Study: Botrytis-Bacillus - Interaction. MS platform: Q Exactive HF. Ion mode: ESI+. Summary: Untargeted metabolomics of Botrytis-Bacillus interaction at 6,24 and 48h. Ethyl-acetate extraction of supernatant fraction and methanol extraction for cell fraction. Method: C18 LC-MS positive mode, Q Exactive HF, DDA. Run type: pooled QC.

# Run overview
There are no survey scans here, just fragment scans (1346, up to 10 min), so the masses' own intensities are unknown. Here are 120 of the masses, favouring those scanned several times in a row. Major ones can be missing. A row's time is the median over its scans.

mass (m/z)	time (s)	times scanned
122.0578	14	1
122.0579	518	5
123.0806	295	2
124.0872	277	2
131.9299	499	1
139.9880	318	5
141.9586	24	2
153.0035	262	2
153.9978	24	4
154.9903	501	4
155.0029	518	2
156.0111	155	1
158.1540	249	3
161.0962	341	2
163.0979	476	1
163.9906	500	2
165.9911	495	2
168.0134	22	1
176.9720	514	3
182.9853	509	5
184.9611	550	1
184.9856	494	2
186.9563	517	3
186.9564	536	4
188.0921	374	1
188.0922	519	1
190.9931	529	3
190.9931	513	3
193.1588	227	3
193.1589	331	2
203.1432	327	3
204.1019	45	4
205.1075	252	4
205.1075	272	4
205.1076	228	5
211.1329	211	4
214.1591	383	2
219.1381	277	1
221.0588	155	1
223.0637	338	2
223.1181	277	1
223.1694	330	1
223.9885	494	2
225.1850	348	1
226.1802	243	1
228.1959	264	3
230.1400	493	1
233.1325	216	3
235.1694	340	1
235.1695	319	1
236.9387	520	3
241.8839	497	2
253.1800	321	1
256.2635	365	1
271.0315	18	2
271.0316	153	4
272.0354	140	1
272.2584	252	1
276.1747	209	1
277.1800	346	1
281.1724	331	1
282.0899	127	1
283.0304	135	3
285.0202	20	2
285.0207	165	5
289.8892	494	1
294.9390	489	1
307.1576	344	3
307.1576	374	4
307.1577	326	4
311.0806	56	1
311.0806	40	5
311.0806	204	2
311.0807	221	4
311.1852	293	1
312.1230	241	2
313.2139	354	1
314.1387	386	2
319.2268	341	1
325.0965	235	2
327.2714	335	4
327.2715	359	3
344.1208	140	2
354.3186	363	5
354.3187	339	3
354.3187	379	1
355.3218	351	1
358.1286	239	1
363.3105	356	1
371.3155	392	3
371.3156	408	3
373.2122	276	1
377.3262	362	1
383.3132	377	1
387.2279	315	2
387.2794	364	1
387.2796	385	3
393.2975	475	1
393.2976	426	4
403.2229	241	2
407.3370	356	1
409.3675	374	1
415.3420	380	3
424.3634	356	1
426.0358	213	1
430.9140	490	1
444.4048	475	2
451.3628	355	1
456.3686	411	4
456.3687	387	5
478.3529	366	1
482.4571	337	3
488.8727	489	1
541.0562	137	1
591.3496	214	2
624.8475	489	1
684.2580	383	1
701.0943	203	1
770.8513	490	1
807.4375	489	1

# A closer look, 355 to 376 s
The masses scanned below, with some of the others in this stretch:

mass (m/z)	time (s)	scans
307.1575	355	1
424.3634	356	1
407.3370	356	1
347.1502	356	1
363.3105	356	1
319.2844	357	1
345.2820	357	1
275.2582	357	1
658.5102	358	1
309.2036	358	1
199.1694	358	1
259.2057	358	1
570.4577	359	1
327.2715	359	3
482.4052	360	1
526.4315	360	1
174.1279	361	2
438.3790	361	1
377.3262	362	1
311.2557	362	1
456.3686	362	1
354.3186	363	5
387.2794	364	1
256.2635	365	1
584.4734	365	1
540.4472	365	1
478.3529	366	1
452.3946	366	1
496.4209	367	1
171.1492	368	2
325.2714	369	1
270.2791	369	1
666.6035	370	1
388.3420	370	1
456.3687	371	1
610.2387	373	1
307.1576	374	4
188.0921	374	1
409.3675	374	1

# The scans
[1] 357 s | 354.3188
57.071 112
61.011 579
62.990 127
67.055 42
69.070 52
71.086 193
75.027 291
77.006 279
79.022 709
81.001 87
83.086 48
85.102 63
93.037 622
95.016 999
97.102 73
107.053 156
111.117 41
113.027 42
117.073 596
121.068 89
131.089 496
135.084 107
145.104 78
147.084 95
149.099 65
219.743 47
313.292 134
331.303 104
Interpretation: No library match. No confident formula. Fragments with one fitting formula: 97.102 C7H13+, 85.102 C6H13+, 69.070 C5H9+.

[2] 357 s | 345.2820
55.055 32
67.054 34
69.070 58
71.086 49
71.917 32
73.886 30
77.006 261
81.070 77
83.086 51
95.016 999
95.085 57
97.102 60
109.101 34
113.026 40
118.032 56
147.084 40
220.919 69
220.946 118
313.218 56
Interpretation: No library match. Ranked ion formulas (unconfirmed): C20H41O2S+ 0.85. The first would be C20H40O2S as [M+H]+. If C20H41O2S+: peaks explained: 147.084 C7H15OS+, 97.102 C7H13+, 95.085 C7H11+, 95.016 C2H7O2S+, 83.086 C6H11+, 81.070 C6H9+, 77.006 C2H5OS+, 71.086 C5H11+, 69.070 C5H9+.

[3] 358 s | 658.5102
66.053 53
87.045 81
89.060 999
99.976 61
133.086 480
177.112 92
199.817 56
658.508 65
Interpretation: Ion C33H72NO11+, likely [M+NH4]+ of C33H68O11; structure open. Likely class: Organooxygen compounds.
Chance of each structure for C33H68O11 [M+NH4]+:
- C13-Alcohol-10-ethoxylate, CCCCCCCCCCCCCOCCOCCOCCOCCOCCOCCOCCOCCOCCOCCO 23%
- CCCCCCCCCCCC(C)OCCOCCOCCOCCOCCOCCOCCOCCOCCOCCO 20%
- CC(C)CCCCCCCCCCOCCOCCOCCOCCOCCOCCOCCOCCOCCOCCO 5%
- something else 52%
Peak formulas, by exact mass:
- 87.045: C4H7O2+
- 89.060: C4H9O2+
- 133.086: C6H13O3+
- 177.112: C8H17O4+
- 658.508: precursor

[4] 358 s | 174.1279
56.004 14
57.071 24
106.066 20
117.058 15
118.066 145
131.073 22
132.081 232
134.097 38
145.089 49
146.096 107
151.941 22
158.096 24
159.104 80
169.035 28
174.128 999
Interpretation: Composition C12H16N+; not identified further.
Peak formulas, by exact mass:
- 57.071: C4H9+
- 106.066: C7H8N+ (loss of C5H8)
- 118.066: C8H8N+ (loss of C4H8)
- 132.081: C9H10N+ (loss of C3H6)
- 134.097: C9H12N+ (loss of C3H4)
- 145.089: C10H11N+•
- 146.096: C10H12N+ (loss of C2H4)
- 158.096: C11H12N+ (loss of CH4)
- 159.104: C11H13N+•
- 174.128: precursor

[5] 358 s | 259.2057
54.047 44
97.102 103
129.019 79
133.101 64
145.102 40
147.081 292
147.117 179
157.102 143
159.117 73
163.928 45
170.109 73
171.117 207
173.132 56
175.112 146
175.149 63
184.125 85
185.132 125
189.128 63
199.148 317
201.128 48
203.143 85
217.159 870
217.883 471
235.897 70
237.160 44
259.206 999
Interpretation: Composition C18H27O+; not identified further.
Peak formulas, by exact mass:
- 97.102: C7H13+
- 133.101: C10H13+
- 145.102: C11H13+
- 147.081: C10H11O+
- 147.117: C11H15+
- 157.102: C12H13+
- 159.117: C12H15+
- 171.117: C13H15+ (loss of C5H12O)
- 173.132: C13H17+ (loss of C5H10O)
- 175.112: C12H15O+ (loss of C6H12)
- 175.149: C13H19+ (loss of C5H8O)
- 185.132: C14H17+ (loss of C4H10O)
- 189.128: C13H17O+ (loss of C5H10)
- 199.148: C15H19+ (loss of C3H8O)
- 201.128: C14H17O+ (loss of C4H10)
- 203.143: C14H19O+ (loss of C4H8)
- 217.159: C15H21O+ (loss of C3H6)
- 259.206: precursor

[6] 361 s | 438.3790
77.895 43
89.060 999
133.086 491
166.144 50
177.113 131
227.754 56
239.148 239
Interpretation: Ion C23H52NO6+, likely [M+NH4]+ of C23H48O6; structure open.
Chance of each structure for C23H48O6 [M+NH4]+:
- 2-[2-[2-[2-(2-tridecoxyethoxy)ethoxy]ethoxy]ethoxy]ethanol, CCCCCCCCCCCCCOCCOCCOCCOCCOCCO 13%
- CCCCCCCCCCCC(C)OCCOCCOCCOCCOCCO (in silico) 8%
- CCCCCCCC(CCCCC)OCCOCCOCCOCCOCCO 3%
- something else 76%

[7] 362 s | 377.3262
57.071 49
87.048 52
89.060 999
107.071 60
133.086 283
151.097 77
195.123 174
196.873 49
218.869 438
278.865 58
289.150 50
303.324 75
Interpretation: Ion C21H45O5+, likely [M+H]+ of C21H44O5; structure open.
Chance of each structure for C21H44O5 [M+H]+:
- 2-[2-[2-(2-tridecoxyethoxy)ethoxy]ethoxy]ethanol, CCCCCCCCCCCCCOCCOCCOCCOCCO 46%
- something else 54%
Peak formulas, by exact mass:
- 57.071: C4H9+
- 107.071: C4H11O3+
- 151.097: C6H15O4+
- 195.123: C8H19O5+

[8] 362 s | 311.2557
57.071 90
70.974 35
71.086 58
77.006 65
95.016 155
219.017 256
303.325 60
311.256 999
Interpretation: Composition C17H36NaO3+; not identified further. Another ion of the same compound would help confirm this.

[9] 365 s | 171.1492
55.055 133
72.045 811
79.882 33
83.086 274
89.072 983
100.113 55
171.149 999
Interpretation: Ion C9H19N2O+, likely [M+H]+ of C9H18N2O; structure open.
Chance of each structure for C9H18N2O [M+H]+:
- 3-Cyclohexyl-1,1-dimethylurea, CN(C)C(=O)NC1CCCCC1 28%
- something else 72%
Peak formulas, by exact mass:
- 55.055: C4H7+
- 72.045: C3H6NO+ (loss of C6H13N)
- 83.086: C6H11+ (loss of C3H8N2O)
- 89.072: C3H9N2O+ (loss of C6H10)
- 100.113: C6H14N+ (loss of C3H5NO)
- 171.149: precursor

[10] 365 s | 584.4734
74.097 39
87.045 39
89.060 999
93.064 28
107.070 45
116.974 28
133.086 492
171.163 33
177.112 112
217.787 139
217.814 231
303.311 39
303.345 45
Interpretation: Tentatively CCCCCCCCCCCCCCOCCOCCOCCOCCOCCOCCOCCOCCO or a related isomer (C30H62O9, [M+NH4]+). Likely class: Organooxygen compounds.
Peak formulas, by exact mass:
- 89.060: C4H9O2+
- 107.070: C4H11O3+
- 133.086: C6H13O3+
- 177.112: C8H17O4+

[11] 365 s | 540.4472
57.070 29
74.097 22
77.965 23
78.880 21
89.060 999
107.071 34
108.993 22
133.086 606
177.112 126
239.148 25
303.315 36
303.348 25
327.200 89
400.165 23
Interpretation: Tentatively CCCCCCCCCCCCCCOCCOCCOCCOCCOCCOCCOCCO or a related isomer (C28H58O8, [M+NH4]+). Likely class: Organooxygen compounds.

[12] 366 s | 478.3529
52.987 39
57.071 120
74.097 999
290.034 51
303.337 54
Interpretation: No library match. Ranked ion formulas (unconfirmed): C28H48NO5+ 0.58. The first would be C28H47NO5 as [M+H]+. If C28H48NO5+: peaks explained: 74.097 C4H12N+, 57.071 C4H9+.

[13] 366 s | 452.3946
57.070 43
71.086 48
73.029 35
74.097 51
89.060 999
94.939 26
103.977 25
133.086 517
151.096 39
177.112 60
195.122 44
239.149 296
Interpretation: Likely CCCCCCCCCCCCCCOCCOCCOCCOCCOCCO or a close isomer (C24H50O6, [M+NH4]+).
Peak formulas, by exact mass:
- 57.070: C4H9+
- 71.086: C5H11+
- 239.149: C10H23O6+

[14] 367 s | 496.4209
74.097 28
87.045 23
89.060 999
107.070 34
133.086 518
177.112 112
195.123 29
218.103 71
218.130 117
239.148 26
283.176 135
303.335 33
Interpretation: Ion C26H58NO7+, likely [M+NH4]+ of C26H54O7; structure open. Likely class: Organooxygen compounds.
Peak formulas, by exact mass:
- 283.176: C12H27O7+

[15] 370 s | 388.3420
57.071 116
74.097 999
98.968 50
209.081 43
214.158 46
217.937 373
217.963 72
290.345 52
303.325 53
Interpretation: Composition C22H46NO4+; not identified further. Another ion of the same compound would help confirm this.
Peak formulas, by exact mass:
- 57.071: C4H9+
- 74.097: C4H12N+

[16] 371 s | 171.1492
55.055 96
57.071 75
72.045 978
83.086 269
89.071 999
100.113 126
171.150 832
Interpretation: Ion C9H19N2O+, likely [M+H]+ of C9H18N2O; structure open.
Chance of each structure for C9H18N2O [M+H]+:
- 3-Cyclohexyl-1,1-dimethylurea, CN(C)C(=O)NC1CCCCC1 28%
- something else 72%
Peak formulas, by exact mass:
- 55.055: C4H7+
- 57.071: C4H9+
- 72.045: C3H6NO+ (loss of C6H13N)
- 83.086: C6H11+ (loss of C3H8N2O)
- 89.071: C3H9N2O+ (loss of C6H10)
- 100.113: C6H14N+ (loss of C3H5NO)
- 171.150: precursor

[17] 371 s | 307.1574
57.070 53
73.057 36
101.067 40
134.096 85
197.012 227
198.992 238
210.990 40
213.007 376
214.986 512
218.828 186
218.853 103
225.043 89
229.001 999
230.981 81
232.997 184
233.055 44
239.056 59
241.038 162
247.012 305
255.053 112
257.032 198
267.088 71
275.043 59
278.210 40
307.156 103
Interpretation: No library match. No confident formula. Fragments with one fitting formula: 134.096 C9H12N+, 57.070 C4H9+.

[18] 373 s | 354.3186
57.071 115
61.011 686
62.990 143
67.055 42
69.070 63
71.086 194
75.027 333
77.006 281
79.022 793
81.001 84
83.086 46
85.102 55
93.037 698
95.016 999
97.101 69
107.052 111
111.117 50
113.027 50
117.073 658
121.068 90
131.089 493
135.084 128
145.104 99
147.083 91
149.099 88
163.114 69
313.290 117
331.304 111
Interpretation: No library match. No confident formula. Fragments with one fitting formula: 111.117 C8H15+, 97.101 C7H13+, 85.102 C6H13+, 71.086 C5H11+, 69.070 C5H9+.

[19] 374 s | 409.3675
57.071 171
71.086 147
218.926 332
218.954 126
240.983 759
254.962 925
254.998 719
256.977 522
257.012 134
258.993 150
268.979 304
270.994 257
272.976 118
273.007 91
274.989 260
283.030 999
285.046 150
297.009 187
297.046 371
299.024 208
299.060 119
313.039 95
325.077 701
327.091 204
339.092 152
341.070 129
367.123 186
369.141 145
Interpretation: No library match. No confident formula. Fragments with one fitting formula: 71.086 C5H11+.

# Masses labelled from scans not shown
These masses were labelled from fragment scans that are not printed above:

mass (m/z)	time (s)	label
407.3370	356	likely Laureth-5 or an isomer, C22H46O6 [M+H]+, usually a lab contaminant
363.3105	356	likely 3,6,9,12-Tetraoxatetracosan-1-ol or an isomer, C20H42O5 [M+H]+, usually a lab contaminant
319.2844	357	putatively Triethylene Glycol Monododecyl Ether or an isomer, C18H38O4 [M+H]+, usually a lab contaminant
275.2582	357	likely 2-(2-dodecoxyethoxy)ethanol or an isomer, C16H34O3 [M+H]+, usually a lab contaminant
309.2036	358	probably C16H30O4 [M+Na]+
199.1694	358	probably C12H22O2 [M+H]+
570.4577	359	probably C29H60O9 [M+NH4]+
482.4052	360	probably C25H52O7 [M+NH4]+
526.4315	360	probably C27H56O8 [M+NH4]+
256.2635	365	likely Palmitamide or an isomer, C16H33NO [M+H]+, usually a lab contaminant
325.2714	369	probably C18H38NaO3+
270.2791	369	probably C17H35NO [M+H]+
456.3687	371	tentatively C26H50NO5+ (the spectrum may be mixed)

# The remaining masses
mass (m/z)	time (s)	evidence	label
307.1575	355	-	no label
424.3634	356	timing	probably [M+NH4]+ of the molecule that gives 407.3370 (likely Laureth-5 or an isomer), usually a lab contaminant
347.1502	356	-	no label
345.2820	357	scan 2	no label
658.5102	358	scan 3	probably C33H68O11 [M+NH4]+
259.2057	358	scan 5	C18H27O+
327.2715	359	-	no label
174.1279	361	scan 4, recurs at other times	C12H16N+ (perhaps background, or a peak's tail)
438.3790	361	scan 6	probably C23H48O6 [M+NH4]+
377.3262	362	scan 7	probably C21H44O5 [M+H]+
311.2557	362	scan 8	probably C17H36NaO3+
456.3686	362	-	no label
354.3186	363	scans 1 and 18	no label
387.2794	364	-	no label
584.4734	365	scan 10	tentatively CCCCCCCCCCCCCCOCCOCCOCCOCCOCCOCCOCCOCCO or an isomer, C30H62O9 [M+NH4]+, usually a lab contaminant
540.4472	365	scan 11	tentatively CCCCCCCCCCCCCCOCCOCCOCCOCCOCCOCCOCCO or an isomer, C28H58O8 [M+NH4]+, usually a lab contaminant
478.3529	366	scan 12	no label
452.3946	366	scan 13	likely CCCCCCCCCCCCCCOCCOCCOCCOCCOCCO or an isomer, C24H50O6 [M+NH4]+, usually a lab contaminant
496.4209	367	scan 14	probably C26H54O7 [M+NH4]+
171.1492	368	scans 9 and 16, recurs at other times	probably C9H18N2O [M+H]+ (perhaps background, or a peak's tail)
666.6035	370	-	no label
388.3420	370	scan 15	probably C22H46NO4+
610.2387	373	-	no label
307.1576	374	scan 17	no label
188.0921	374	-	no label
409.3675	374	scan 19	no label

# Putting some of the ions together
- At 356 s, 2 masses probably come from one molecule, likely Laureth-5 or an isomer (C22H46O6), usually a lab contaminant: 407.3370 [M+H]+ and 424.3634 [M+NH4]+.